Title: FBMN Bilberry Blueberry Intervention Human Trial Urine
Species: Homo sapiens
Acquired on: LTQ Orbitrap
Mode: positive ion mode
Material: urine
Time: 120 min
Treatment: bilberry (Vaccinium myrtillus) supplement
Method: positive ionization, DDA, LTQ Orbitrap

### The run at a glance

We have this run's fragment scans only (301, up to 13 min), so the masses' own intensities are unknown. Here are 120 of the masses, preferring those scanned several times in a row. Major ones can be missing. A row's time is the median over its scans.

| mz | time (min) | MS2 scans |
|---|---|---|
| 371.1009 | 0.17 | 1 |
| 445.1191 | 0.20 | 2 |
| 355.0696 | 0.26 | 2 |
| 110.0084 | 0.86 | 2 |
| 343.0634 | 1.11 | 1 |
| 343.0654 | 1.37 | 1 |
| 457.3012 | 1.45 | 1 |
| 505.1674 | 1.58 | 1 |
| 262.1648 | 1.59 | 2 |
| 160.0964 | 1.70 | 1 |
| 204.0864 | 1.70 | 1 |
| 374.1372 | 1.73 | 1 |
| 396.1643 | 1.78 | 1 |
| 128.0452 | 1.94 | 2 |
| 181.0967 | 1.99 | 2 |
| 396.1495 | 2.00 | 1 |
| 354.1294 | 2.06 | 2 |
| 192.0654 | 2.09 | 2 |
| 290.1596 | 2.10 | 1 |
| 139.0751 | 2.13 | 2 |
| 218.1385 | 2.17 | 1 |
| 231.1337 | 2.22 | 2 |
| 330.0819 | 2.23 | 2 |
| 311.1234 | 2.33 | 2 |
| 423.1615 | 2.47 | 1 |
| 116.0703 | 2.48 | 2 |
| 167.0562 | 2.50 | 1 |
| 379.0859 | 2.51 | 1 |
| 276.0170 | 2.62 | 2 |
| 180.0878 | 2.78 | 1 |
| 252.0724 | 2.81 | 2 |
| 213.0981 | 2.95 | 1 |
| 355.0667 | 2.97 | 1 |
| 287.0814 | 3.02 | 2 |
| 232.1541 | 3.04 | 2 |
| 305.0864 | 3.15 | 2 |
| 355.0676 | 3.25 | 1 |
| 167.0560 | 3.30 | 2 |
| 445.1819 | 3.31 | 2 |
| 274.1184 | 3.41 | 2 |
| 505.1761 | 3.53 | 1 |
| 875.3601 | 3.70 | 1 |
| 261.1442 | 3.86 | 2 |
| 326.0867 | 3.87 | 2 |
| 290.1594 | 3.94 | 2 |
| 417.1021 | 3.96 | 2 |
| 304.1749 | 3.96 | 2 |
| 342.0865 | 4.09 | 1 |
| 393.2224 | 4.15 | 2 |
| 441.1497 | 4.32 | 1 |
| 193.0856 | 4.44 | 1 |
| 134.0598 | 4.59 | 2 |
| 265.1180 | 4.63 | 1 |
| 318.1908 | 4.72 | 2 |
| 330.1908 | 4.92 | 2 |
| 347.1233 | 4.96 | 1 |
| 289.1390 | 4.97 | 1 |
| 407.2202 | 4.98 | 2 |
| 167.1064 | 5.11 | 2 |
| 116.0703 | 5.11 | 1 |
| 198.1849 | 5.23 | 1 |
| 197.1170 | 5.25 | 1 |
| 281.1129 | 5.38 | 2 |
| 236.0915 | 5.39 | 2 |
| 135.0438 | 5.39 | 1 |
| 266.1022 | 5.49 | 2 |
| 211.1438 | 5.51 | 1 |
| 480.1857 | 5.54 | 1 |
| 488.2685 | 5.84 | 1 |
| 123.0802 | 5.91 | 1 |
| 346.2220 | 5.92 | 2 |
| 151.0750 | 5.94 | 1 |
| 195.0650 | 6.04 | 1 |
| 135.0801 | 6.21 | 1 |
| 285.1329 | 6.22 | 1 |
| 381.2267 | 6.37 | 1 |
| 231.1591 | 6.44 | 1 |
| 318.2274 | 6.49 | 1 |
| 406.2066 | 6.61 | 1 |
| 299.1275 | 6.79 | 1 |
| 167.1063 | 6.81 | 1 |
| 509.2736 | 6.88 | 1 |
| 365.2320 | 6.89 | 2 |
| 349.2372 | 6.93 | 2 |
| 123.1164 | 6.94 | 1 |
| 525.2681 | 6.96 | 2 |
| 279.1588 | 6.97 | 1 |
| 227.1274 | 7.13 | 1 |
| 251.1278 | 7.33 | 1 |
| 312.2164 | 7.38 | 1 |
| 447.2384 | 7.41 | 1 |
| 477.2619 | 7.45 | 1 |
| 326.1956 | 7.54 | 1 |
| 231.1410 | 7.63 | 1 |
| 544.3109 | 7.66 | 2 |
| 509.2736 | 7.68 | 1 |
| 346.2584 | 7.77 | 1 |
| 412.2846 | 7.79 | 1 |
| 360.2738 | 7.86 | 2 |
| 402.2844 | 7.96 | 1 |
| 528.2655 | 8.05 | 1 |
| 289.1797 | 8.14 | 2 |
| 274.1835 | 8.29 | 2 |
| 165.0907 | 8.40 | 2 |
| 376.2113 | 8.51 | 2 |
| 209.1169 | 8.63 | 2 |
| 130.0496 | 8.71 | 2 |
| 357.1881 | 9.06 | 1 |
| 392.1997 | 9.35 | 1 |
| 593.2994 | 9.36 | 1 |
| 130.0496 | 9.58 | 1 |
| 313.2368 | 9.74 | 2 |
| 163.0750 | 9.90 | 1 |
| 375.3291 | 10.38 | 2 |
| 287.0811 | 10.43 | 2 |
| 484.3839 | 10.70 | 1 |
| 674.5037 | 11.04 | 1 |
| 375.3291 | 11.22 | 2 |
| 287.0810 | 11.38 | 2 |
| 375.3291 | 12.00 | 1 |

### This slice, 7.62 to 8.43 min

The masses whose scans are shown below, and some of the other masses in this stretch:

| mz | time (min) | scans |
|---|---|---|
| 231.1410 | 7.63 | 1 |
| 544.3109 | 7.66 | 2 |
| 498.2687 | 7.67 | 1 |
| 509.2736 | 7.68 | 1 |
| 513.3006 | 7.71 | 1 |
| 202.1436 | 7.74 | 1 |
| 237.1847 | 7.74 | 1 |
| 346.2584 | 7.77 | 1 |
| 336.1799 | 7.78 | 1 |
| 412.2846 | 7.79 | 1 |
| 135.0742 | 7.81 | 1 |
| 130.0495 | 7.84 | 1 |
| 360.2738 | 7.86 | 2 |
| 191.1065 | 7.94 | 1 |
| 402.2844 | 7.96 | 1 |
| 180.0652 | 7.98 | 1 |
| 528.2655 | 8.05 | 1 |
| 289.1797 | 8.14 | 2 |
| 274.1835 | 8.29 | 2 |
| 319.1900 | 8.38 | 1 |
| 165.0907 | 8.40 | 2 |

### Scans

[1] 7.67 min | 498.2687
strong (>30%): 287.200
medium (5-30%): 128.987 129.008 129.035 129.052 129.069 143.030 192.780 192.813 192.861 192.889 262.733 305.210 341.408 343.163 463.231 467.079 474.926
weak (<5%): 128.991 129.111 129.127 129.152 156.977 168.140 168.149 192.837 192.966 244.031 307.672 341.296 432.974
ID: Ion C25H40NO9+, likely [M+NH4]+ of C25H36O9; structure open. Estimated probability 0.81.
Ranked candidates for C25H36O9 [M+NH4]+:
11-Oxo-androsterone glucuronide, CC12CC(=O)C3C(CCC4CC(OC5OC(C(=O)O)C(O)C(O)C5O)CCC43C)C1CCC2=O 0.20
none of these 0.80
Fragment ions:
m/z 463.231 C25H35O8+
m/z 305.210 C19H29O3+
m/z 287.200 C19H27O2+
m/z 129.069 C10H9+

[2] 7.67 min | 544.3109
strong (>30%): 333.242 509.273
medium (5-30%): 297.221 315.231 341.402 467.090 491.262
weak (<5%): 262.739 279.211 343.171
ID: Ion C27H46NO10+, likely [M+NH4]+ of C27H42O10; structure open. Estimated probability 0.97. Class: Steroids and steroid derivatives.
Fragment ions:
m/z 509.273 C27H41O9+
m/z 491.262 C27H39O8+
m/z 333.242 C21H33O3+
m/z 315.231 C21H31O2+
m/z 297.221 C21H29O+

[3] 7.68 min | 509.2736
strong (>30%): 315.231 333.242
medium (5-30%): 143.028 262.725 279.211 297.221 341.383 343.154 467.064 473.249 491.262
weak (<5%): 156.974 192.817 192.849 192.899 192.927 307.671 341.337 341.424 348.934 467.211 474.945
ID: Comes out with scan 2, and together they fit one molecule, C27H42O10, as [M+NH4]+ there and [M+H-H2O]+ here. That would make the ion C27H41O9+.
Fragment ions:
m/z 491.262 C27H39O8+
m/z 333.242 C21H33O3+
m/z 315.231 C21H31O2+
m/z 297.221 C21H29O+
m/z 279.211 C21H27+

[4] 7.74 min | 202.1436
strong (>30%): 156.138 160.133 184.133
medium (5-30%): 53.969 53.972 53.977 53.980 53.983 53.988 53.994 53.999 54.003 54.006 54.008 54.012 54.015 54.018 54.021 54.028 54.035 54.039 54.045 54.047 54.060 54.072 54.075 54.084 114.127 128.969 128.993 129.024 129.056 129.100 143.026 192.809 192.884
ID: The ion is C10H20NO3+. Estimated probability 0.99.
Ranked candidates for C10H19NO3 [M+H]+:
N-Acetylaminooctanoic acid, CCCCCCC(NC(C)=O)C(=O)O 0.15
none of these 0.85
Fragment ions:
m/z 184.133 C10H18NO2+
m/z 160.133 C8H18NO2+
m/z 156.138 C9H18NO+
m/z 114.127 C7H16N+

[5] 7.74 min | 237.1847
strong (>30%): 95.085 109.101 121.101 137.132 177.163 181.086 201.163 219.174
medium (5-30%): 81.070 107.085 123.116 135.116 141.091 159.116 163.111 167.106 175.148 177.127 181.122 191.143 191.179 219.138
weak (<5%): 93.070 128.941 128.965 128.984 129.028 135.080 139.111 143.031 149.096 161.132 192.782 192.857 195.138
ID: The ion is C15H25O2+. Estimated probability 1.00.
Ranked candidates for C15H24O2 [M+H]+:
farnesoic acid, CC(C)=CCCC(C)=CCCC(C)=CC(=O)O 0.09
Sanghuanglin, C=C1CCCC(C)(C)C1CCC(C)=CC(=O)O 0.05
none of these 0.86
Fragment ions:
m/z 219.174 C15H23O+
m/z 201.163 C15H21+
m/z 195.138 C12H19O2+
m/z 191.179 C14H23+
m/z 191.143 C13H19O+
m/z 181.122 C11H17O2+
m/z 177.163 C13H21+
m/z 177.127 C12H17O+
m/z 175.148 C13H19+
m/z 167.106 C10H15O2+
m/z 163.111 C11H15O+
m/z 159.116 C12H15+
m/z 141.091 C8H13O2+
m/z 139.111 C9H15O+
m/z 137.132 C10H17+
m/z 135.116 C10H15+
m/z 123.116 C9H15+
m/z 121.101 C9H13+
m/z 109.101 C8H13+
m/z 107.085 C8H11+
m/z 95.085 C7H11+
m/z 81.070 C6H9+

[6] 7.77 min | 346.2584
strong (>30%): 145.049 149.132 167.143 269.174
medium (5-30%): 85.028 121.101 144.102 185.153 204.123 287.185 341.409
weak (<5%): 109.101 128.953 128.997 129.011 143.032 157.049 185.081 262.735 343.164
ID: Best ion formula, uncertain: C18H36NO5+. Estimated probability 0.89. Class: Fatty Acyls.
Fragment ions:
m/z 287.185 C15H27O5+
m/z 269.174 C15H25O4+
m/z 204.123 C9H18NO4+
m/z 185.153 C11H21O2+
m/z 167.143 C11H19O+
m/z 157.049 C7H9O4+
m/z 149.132 C11H17+
m/z 145.049 C6H9O4+
m/z 144.102 C7H14NO2+
m/z 121.101 C9H13+
m/z 85.028 C4H5O2+

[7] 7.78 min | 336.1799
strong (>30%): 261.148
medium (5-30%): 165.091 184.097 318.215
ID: Ion C18H26NO5+, likely [M+H]+ of C18H25NO5; structure open. Estimated probability 0.83.
Ranked candidates for C18H25NO5 [M+H]+:
alpha-CEHC glycine, Cc1c(C)c2c(c(C)c1O)CCC(C)(CCC(=O)NCC(=O)O)O2 0.20
none of these 0.80
Fragment ions:
m/z 261.148 C16H21O3+
m/z 184.097 C9H14NO3+
m/z 165.091 C10H13O2+

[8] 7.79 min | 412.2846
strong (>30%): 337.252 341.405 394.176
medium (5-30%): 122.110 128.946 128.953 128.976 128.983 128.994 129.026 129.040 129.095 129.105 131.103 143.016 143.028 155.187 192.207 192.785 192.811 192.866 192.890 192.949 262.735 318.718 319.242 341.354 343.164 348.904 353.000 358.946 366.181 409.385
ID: Best ion formula, uncertain: C26H38NO3+. Some main peaks are unassigned, so the spectrum may be mixed.

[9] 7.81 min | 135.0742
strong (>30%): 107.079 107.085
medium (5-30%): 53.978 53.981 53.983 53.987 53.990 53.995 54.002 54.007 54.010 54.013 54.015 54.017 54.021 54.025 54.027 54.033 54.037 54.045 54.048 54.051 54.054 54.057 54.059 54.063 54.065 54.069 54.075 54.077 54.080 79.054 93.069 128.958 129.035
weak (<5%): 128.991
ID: Precursor loses CO to 107.079. No confident formula. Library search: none.

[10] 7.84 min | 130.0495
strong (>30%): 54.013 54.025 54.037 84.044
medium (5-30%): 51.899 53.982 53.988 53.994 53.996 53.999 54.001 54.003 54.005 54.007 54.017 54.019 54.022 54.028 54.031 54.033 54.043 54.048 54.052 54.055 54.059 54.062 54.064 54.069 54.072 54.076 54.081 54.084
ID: The ion is C5H8NO3+. A better scan would help confirm this. Some main peaks are unassigned, so the spectrum may be mixed.

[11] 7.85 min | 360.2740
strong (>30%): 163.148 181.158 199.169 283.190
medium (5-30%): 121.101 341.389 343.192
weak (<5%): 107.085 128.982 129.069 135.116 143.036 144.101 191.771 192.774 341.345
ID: The ion is C19H38NO5+. Estimated probability 1.00.
Fragment ions:
m/z 283.190 C16H27O4+
m/z 199.169 C12H23O2+
m/z 181.158 C12H21O+
m/z 163.148 C12H19+
m/z 121.101 C9H13+

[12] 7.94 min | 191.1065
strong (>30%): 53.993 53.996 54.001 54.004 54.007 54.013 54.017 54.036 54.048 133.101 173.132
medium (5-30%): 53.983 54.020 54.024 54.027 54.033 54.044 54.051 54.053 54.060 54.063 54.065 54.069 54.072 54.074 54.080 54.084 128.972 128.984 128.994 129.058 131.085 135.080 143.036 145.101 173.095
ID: Best ion formula, uncertain: C12H15O2+. Some main peaks are unassigned, so the spectrum may be mixed.

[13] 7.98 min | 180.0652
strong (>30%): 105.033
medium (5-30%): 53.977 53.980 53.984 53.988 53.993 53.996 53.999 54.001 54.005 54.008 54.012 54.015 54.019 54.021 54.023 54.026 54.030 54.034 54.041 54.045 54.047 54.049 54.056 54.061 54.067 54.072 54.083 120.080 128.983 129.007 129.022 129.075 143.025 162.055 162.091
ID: The ion is C9H10NO3+. A better scan would help confirm this. Some main peaks are unassigned, so the spectrum may be mixed.

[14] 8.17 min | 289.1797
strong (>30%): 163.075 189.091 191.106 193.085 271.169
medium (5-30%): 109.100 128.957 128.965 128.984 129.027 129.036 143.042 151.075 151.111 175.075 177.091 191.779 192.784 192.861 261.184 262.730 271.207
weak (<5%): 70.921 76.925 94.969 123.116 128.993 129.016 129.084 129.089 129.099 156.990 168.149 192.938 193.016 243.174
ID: The ion is C18H25O3+. Estimated probability 0.99.
Fragment ions:
m/z 271.169 C18H23O2+
m/z 261.184 C17H25O2+
m/z 243.174 C17H23O+
m/z 193.085 C11H13O3+
m/z 191.106 C12H15O2+
m/z 189.091 C12H13O2+
m/z 177.091 C11H13O2+
m/z 175.075 C11H11O2+
m/z 163.075 C10H11O2+
m/z 151.111 C10H15O+
m/z 151.075 C9H11O2+
m/z 123.116 C9H15+
m/z 109.100 C8H13+

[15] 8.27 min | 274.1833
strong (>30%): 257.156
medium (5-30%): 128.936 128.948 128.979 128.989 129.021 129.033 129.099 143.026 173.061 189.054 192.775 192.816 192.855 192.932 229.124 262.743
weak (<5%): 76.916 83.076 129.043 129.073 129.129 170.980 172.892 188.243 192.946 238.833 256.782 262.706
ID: Best ion formula, uncertain: C14H28NO2S+. Estimated probability 0.81.
Fragment ions:
m/z 257.156 C14H25O2S+
m/z 129.073 C7H13S+

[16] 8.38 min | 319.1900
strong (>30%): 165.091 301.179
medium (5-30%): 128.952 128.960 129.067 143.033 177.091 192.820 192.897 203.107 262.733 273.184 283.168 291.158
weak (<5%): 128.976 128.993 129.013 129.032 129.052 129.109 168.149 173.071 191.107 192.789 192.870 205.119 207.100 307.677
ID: Ion C19H27O4+, likely [M+H]+ of C19H26O4; structure open. Estimated probability 0.74.
Fragment ions:
m/z 301.179 C19H25O3+
m/z 291.158 C17H23O4+
m/z 283.168 C19H23O2+
m/z 273.184 C18H25O2+
m/z 177.091 C11H13O2+
m/z 165.091 C10H13O2+

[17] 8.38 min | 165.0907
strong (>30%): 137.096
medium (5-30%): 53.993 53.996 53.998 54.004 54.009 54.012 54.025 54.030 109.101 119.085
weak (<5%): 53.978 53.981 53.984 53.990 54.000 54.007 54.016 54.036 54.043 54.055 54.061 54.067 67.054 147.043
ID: Ion C10H13O2+, likely [M+H]+ of C10H12O2; structure open. Estimated probability 0.78.
Fragment ions:
m/z 137.096 C9H13O+
m/z 119.085 C9H11+
m/z 109.101 C8H13+
m/z 67.054 C5H7+

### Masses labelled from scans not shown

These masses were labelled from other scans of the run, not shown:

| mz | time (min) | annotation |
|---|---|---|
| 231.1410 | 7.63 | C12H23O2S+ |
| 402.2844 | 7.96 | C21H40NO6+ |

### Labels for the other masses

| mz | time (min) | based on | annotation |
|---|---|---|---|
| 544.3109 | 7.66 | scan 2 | probably C27H42O10 [M+NH4]+ |
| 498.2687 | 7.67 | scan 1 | probably C25H36O9 [M+NH4]+ |
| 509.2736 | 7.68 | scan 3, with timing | probably [M+H-H2O]+ of the molecule that gives 544.3109 (C27H42O10) |
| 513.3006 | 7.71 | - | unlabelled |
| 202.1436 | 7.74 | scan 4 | C10H20NO3+ |
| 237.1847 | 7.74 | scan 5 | C15H25O2+ |
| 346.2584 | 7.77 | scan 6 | tentatively C18H36NO5+ |
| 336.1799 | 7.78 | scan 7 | probably C18H25NO5 [M+H]+ |
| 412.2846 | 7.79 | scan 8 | tentatively C26H38NO3+ (the spectrum may be mixed) |
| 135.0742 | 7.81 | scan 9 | unlabelled |
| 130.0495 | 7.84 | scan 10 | probably C5H8NO3+ (the spectrum may be mixed) |
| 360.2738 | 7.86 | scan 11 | C19H38NO5+ |
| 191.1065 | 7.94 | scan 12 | tentatively C12H15O2+ (the spectrum may be mixed) |
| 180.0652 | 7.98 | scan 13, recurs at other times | probably C9H10NO3+ (the spectrum may be mixed) (perhaps background, or a peak's tail) |
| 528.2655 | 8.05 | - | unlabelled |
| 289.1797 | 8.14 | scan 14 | C18H25O3+ |
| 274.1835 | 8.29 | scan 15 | tentatively C14H28NO2S+ |
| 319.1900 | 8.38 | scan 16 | probably C19H26O4 [M+H]+ |
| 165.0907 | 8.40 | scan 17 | probably C10H12O2 [M+H]+ |

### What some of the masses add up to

- At 7.66 min, 2 masses probably come from one molecule, C27H42O10: 544.3109 [M+NH4]+ and 509.2736 [M+H-H2O]+.